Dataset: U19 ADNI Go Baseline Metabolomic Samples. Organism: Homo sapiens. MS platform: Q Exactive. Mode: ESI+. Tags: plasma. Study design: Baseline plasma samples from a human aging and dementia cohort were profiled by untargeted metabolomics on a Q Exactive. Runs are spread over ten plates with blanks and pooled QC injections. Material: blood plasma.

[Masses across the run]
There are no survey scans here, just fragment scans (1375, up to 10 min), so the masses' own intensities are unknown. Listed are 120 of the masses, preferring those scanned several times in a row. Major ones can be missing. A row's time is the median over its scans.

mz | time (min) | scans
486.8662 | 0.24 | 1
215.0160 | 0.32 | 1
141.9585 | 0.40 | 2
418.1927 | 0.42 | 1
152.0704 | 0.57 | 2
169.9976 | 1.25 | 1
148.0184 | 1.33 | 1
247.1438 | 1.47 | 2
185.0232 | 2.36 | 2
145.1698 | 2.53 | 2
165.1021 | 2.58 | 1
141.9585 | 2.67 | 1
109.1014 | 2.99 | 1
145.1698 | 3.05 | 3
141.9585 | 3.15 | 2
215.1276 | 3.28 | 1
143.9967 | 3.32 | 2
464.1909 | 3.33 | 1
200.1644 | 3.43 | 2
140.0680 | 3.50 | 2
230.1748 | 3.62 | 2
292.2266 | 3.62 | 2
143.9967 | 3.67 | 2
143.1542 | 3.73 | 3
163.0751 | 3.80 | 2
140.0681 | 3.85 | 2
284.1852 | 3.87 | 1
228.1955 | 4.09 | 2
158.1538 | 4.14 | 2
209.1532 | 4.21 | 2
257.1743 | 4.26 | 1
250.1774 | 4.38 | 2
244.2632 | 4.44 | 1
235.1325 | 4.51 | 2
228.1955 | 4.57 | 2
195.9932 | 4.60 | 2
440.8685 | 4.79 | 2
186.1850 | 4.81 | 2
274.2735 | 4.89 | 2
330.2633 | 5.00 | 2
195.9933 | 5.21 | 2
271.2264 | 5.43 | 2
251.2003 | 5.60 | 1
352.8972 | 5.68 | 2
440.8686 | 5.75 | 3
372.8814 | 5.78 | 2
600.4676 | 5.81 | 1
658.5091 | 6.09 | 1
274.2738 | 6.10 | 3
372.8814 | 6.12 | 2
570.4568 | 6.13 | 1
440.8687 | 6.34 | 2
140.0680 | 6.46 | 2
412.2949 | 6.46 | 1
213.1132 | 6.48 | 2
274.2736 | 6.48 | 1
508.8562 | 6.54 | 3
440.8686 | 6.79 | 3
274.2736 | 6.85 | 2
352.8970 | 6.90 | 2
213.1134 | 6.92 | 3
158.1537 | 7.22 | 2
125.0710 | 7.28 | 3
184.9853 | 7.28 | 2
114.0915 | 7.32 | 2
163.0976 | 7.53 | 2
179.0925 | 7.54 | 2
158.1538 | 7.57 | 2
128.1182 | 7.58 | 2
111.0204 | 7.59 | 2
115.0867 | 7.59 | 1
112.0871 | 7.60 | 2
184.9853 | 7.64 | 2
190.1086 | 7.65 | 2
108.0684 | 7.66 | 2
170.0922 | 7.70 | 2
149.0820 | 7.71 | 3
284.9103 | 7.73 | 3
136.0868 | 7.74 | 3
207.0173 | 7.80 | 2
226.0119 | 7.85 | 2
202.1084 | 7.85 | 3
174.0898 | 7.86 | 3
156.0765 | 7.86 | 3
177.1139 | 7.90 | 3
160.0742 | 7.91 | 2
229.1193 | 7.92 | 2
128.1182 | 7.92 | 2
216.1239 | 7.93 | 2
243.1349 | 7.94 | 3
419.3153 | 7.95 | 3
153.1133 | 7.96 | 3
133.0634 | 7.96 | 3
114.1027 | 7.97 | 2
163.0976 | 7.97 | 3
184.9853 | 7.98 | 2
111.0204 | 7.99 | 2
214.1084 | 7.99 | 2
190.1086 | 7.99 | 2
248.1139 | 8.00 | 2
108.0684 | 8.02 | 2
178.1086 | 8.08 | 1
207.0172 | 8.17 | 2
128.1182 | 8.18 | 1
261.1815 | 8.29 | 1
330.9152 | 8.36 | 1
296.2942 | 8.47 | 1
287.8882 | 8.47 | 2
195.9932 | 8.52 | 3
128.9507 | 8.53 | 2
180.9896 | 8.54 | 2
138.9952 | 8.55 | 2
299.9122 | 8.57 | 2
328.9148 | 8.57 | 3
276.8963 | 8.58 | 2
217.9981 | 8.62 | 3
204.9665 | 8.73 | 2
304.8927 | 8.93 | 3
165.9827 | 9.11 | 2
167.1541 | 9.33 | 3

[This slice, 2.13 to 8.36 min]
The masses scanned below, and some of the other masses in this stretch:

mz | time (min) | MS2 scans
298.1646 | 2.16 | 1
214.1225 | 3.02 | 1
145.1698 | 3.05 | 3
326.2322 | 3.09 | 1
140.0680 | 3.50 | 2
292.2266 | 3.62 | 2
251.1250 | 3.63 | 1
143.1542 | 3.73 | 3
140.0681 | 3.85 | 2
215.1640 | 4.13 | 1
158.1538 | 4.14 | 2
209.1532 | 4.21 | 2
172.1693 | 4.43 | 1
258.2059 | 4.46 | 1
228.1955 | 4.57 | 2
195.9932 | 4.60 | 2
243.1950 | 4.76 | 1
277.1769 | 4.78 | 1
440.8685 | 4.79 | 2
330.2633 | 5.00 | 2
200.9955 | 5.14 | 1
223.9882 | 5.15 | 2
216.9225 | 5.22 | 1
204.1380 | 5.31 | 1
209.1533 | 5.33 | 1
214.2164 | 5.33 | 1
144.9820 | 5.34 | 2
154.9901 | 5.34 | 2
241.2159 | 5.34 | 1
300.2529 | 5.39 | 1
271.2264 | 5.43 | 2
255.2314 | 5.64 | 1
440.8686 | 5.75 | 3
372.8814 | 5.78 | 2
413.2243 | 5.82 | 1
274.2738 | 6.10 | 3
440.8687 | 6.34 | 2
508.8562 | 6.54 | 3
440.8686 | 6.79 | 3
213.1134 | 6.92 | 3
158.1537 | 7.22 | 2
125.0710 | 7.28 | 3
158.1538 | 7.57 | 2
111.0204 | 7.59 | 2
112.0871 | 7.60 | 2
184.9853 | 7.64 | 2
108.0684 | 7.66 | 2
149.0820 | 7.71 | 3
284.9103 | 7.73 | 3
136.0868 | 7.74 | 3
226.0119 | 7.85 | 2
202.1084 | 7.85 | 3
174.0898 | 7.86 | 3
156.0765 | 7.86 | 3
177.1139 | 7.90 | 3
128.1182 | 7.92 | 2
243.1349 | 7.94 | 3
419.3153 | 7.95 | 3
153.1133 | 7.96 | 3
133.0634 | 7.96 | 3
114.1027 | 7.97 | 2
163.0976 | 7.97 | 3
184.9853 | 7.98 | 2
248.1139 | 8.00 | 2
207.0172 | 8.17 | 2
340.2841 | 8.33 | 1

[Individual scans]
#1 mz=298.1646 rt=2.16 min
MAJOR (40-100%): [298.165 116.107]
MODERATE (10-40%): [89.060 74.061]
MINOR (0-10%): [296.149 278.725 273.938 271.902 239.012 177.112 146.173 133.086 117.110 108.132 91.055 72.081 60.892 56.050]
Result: C15H24NO5+; most likely C15H23NO5 as [M+H]+. No structure assigned. (p = 0.92).
Assigned peaks:
- 298.165 precursor
- 177.112 C8H17O4+
- 133.086 C6H13O3+
- 116.107 C6H14NO+
- 91.055 C7H7+
- 89.060 C4H9O2+
- 74.061 C3H8NO+
- 72.081 C4H10N+
- 56.050 C3H6N+
Structure candidates for C15H23NO5 [M+H]+, most likely first:
- COc1cc(C=O)cc(OC)c1OCC(O)CNC(C)C (in silico): 11%
- COC(=O)c1ccc(OCC(O)CNC(C)C)c(OC)c1: 3%
- none of these: 86%

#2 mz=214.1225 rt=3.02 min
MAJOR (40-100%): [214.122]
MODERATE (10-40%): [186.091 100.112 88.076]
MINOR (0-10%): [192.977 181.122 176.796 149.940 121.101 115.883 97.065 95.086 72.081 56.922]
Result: Ion formula C14H16NO+; adduct and structure open. (p = 0.90).
Assigned peaks:
- 214.122 precursor
- 186.091 C12H12NO+ loss of C2H4
- 121.101 C9H13+ loss of C5H3NO
- 97.065 C6H9O+
- 95.086 C7H11+
- 88.076 C4H10NO+
- 72.081 C4H10N+

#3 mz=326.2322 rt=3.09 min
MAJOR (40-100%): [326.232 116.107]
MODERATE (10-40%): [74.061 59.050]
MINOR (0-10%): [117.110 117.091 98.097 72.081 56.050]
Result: Level 2: Bisoprolol | C18H31NO4 | [M+H]+ | C(COCc1ccc(OCC(O)CNC(C)C)cc1)OC(C)C. Class: Benzene and substituted derivatives.
Assigned peaks:
- 326.232 precursor
- 116.107 C6H14NO+ (piece *CC(O)CNC(C)C)
- 98.097 C6H12N+
- 74.061 C3H8NO+
- 72.081 C4H10N+ (piece *CNC(C)C)
- 56.050 C3H6N+

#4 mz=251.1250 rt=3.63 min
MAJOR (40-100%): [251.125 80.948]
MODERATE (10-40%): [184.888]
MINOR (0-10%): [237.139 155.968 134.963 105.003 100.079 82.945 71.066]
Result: Ion formula C12H20NaO4+; adduct and structure open. Another ion of the same compound would help confirm this.

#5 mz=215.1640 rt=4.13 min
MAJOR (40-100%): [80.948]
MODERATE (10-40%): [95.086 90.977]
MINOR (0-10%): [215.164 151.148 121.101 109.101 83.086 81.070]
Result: C12H23O3+; most likely C12H22O3 as [M+H]+. No structure assigned. Some main peaks are unassigned, so the spectrum may be mixed.

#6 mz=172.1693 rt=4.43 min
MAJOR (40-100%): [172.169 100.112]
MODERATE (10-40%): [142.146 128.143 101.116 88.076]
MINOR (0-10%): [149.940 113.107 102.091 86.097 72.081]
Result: C10H22NO+; most likely C10H21NO as [M+H]+. No structure assigned. (p = 0.90).
Assigned peaks:
- 172.169 precursor
- 128.143 C8H18N+ loss of C2H4O
- 102.091 C5H12NO+ loss of C5H10
- 100.112 C6H14N+ loss of C4H8O
- 88.076 C4H10NO+ loss of C6H12
- 86.097 C5H12N+ loss of C5H10O
- 72.081 C4H10N+

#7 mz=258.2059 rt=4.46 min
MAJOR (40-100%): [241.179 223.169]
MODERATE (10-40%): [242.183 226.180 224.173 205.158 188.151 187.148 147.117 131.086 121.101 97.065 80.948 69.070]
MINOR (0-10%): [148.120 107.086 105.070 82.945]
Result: C14H28NO3+; most likely C14H24O3 as [M+NH4]+. No structure assigned. (p = 0.80).
Assigned peaks:
- 241.179 C14H25O3+ loss of NH3
- 226.180 C13H24NO2+ loss of CH4O
- 223.169 C14H23O2+ loss of H2O + NH3
- 205.158 C14H21O+ loss of 2 H2O + NH3
- 187.148 C14H19+
- 147.117 C11H15+
- 131.086 C10H11+
- 121.101 C9H13+
- 107.086 C8H11+
- 105.070 C8H9+
- 97.065 C6H9O+
- 69.070 C5H9+
Structure candidates for C14H24O3 [M+NH4]+, most likely first:
- 5-methyl-3-(8-oxononyl)oxolan-2-one, CC(=O)CCCCCCCC1CC(C)OC1=O: 15%
- none of these: 85%

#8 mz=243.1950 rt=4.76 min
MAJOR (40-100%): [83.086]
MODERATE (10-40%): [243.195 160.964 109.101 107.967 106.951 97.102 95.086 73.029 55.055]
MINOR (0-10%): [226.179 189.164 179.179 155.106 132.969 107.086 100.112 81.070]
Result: C14H27O3+; most likely C14H26O3 as [M+H]+. No structure assigned. (p = 0.90).
Assigned peaks:
- 243.195 precursor
- 189.164 C14H21+ loss of 3 H2O
- 179.179 C13H23+ loss of CH2O2 + H2O
- 155.106 C9H15O2+ loss of C5H12O
- 109.101 C8H13+
- 107.086 C8H11+
- 97.102 C7H13+
- 95.086 C7H11+
- 83.086 C6H11+
- 81.070 C6H9+
- 73.029 C3H5O2+
- 55.055 C4H7+
Structure candidates for C14H26O3 [M+H]+, most likely first:
- 11-hydroxyundecyl prop-2-enoate, C=CC(=O)OCCCCCCCCCCCO: 10%
- none of these: 90%

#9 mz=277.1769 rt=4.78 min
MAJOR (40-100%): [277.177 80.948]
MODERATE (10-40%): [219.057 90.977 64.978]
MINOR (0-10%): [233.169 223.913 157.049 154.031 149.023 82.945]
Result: Best ion formula, uncertain: C15H26NaO3+. Another ion of the same compound would help confirm this.

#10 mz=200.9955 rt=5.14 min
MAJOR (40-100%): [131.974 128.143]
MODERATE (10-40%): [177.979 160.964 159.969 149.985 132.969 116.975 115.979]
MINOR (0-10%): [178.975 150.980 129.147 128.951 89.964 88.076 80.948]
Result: Likely inorganic or metal-containing ion. (p = 0.80)

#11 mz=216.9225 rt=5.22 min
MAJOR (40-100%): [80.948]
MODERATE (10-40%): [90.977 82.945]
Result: Likely salt cluster ion: C2O2ClF3Na3+. (p = 0.97)

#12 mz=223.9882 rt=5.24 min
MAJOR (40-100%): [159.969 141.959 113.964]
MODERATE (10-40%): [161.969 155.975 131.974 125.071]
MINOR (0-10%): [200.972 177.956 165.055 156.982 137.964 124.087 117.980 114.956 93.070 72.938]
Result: Likely inorganic or metal-containing ion. (p = 0.80)

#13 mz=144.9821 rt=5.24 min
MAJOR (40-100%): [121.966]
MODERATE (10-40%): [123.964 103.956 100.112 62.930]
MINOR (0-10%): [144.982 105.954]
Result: Likely inorganic or metal-containing ion. (p = 0.80)

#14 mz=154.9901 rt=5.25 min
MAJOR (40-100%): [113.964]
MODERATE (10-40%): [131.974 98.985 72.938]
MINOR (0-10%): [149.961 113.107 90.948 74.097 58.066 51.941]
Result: Likely inorganic or metal-containing ion. (p = 0.80)

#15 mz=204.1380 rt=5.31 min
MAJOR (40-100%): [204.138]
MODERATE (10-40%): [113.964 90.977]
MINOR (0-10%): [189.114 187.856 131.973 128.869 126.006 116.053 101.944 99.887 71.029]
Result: Best ion formula, uncertain: C13H18NO+. A better scan would help confirm this.

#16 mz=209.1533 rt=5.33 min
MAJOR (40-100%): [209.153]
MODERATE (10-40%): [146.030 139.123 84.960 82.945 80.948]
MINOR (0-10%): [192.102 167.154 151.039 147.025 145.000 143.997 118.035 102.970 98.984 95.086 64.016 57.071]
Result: Best ion formula, uncertain: C13H21O2+. A better scan would help confirm this.

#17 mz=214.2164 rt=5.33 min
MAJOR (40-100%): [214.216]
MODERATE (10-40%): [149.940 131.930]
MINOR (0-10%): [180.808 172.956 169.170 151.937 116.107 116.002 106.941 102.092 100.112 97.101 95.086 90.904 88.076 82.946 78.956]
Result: C13H28NO+; most likely C13H27NO as [M+H]+. No structure assigned.

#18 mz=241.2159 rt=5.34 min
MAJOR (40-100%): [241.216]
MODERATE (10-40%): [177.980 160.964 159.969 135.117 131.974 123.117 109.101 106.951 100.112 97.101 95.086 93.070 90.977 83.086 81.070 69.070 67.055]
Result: C15H29O2+; most likely C15H28O2 as [M+H]+. No structure assigned. (p = 0.91).
Assigned peaks:
- 241.216 precursor
- 123.117 C9H15+
- 109.101 C8H13+
- 97.101 C7H13+
- 95.086 C7H11+
- 93.070 C7H9+
- 83.086 C6H11+
- 81.070 C6H9+
- 69.070 C5H9+
- 67.055 C5H7+

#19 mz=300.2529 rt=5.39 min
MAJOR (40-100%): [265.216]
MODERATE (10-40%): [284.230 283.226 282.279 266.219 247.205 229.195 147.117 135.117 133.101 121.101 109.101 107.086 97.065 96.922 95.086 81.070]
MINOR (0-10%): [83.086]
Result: C17H34NO3+; most likely C17H30O3 as [M+NH4]+. No structure assigned. (p = 0.96).
Assigned peaks:
- 283.226 C17H31O3+ loss of NH3
- 265.216 C17H29O2+ loss of H2O + NH3
- 247.205 C17H27O+ loss of 2 H2O + NH3
- 229.195 C17H25+
- 147.117 C11H15+
- 135.117 C10H15+
- 133.101 C10H13+
- 121.101 C9H13+
- 109.101 C8H13+
- 107.086 C8H11+
- 97.065 C6H9O+
- 95.086 C7H11+
- 83.086 C6H11+
- 81.070 C6H9+

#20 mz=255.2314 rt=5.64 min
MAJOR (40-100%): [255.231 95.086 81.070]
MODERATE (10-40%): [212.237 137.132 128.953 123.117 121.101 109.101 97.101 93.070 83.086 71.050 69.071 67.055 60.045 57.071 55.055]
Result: Ion formula C16H31O2+; adduct and structure open. (p = 1.00).
Assigned peaks:
- 255.231 precursor
- 137.132 C10H17+
- 123.117 C9H15+
- 121.101 C9H13+
- 109.101 C8H13+
- 97.101 C7H13+
- 95.086 C7H11+
- 93.070 C7H9+
- 83.086 C6H11+
- 81.070 C6H9+
- 71.050 C4H7O+
- 69.071 C5H9+
- 67.055 C5H7+
- 57.071 C4H9+
- 55.055 C4H7+

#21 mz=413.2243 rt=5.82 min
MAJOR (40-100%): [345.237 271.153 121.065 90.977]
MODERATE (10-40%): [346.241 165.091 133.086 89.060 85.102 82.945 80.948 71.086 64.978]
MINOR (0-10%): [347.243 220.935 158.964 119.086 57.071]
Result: Small ions: 133.086 C6H13O3+, 121.065 C8H9O+, 119.086 C9H11+, 89.060 C4H9O2+, 85.102 C6H13+.

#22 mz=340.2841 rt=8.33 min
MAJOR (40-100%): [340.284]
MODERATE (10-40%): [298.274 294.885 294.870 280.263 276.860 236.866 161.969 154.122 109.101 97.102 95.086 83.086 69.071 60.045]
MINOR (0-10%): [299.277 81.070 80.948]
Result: Ion formula C20H38NO3+; adduct and structure open. (p = 0.99).
Assigned peaks:
- 340.284 precursor
- 298.274 C18H36NO2+ loss of C2H2O
- 280.263 C18H34NO+ loss of C2H4O2
- 154.122 C9H16NO+
- 109.101 C8H13+
- 97.102 C7H13+
- 95.086 C7H11+
- 83.086 C6H11+
- 81.070 C6H9+
- 69.071 C5H9+
- 60.045 C2H6NO+

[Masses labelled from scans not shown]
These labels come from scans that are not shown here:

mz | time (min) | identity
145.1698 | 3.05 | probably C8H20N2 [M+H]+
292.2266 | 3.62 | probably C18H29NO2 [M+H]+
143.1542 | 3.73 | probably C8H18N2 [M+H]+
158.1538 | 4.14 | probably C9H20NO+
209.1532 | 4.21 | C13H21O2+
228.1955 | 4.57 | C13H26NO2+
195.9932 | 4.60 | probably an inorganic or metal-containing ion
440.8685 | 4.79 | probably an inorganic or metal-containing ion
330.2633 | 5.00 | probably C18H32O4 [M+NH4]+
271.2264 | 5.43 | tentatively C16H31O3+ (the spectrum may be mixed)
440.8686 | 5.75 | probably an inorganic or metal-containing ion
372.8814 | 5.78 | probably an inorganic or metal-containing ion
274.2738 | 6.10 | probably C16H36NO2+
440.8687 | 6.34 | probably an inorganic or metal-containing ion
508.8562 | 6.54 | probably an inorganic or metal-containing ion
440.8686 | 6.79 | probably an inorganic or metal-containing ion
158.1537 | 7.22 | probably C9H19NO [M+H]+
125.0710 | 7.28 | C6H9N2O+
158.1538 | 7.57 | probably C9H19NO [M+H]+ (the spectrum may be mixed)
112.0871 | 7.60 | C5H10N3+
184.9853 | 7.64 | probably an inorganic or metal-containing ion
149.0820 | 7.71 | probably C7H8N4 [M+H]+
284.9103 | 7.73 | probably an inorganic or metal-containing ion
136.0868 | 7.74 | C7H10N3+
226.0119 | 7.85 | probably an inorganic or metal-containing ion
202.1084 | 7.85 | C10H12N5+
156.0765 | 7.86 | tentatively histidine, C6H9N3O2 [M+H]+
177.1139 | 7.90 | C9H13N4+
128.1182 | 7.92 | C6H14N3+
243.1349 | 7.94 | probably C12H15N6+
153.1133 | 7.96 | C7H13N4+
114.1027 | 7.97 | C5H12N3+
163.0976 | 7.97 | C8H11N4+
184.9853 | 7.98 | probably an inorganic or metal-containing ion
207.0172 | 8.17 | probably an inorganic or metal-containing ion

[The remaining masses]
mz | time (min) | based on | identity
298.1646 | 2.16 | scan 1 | probably C15H23NO5 [M+H]+
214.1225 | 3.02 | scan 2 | C14H16NO+
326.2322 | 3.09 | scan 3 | putatively Bisoprolol, C18H31NO4 [M+H]+
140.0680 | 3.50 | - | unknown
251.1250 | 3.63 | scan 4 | probably C12H20NaO4+
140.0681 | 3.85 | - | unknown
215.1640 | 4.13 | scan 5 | probably C12H22O3 [M+H]+ (the spectrum may be mixed)
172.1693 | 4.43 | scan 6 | probably C10H21NO [M+H]+
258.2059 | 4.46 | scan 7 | probably C14H24O3 [M+NH4]+
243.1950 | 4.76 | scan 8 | probably C14H26O3 [M+H]+
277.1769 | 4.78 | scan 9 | tentatively C15H26NaO3+
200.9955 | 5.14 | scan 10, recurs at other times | probably an inorganic or metal-containing ion (perhaps background, or a peak's tail)
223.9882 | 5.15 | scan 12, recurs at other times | probably an inorganic or metal-containing ion (perhaps background, or a peak's tail)
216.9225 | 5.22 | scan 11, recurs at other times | probably a salt cluster ion (perhaps background, or a peak's tail)
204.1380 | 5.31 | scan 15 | tentatively C13H18NO+
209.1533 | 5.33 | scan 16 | tentatively C13H21O2+
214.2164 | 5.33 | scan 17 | probably C13H27NO [M+H]+
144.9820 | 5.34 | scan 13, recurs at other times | probably an inorganic or metal-containing ion (perhaps background, or a peak's tail)
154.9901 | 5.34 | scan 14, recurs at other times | probably an inorganic or metal-containing ion (perhaps background, or a peak's tail)
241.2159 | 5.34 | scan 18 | probably C15H28O2 [M+H]+
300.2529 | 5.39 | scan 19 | probably C17H30O3 [M+NH4]+
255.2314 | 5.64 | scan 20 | C16H31O2+
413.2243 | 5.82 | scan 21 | unknown
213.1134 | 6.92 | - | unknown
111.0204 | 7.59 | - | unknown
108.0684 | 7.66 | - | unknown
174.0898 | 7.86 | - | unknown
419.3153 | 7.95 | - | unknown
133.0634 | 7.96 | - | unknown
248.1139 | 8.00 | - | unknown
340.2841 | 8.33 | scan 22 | C20H38NO3+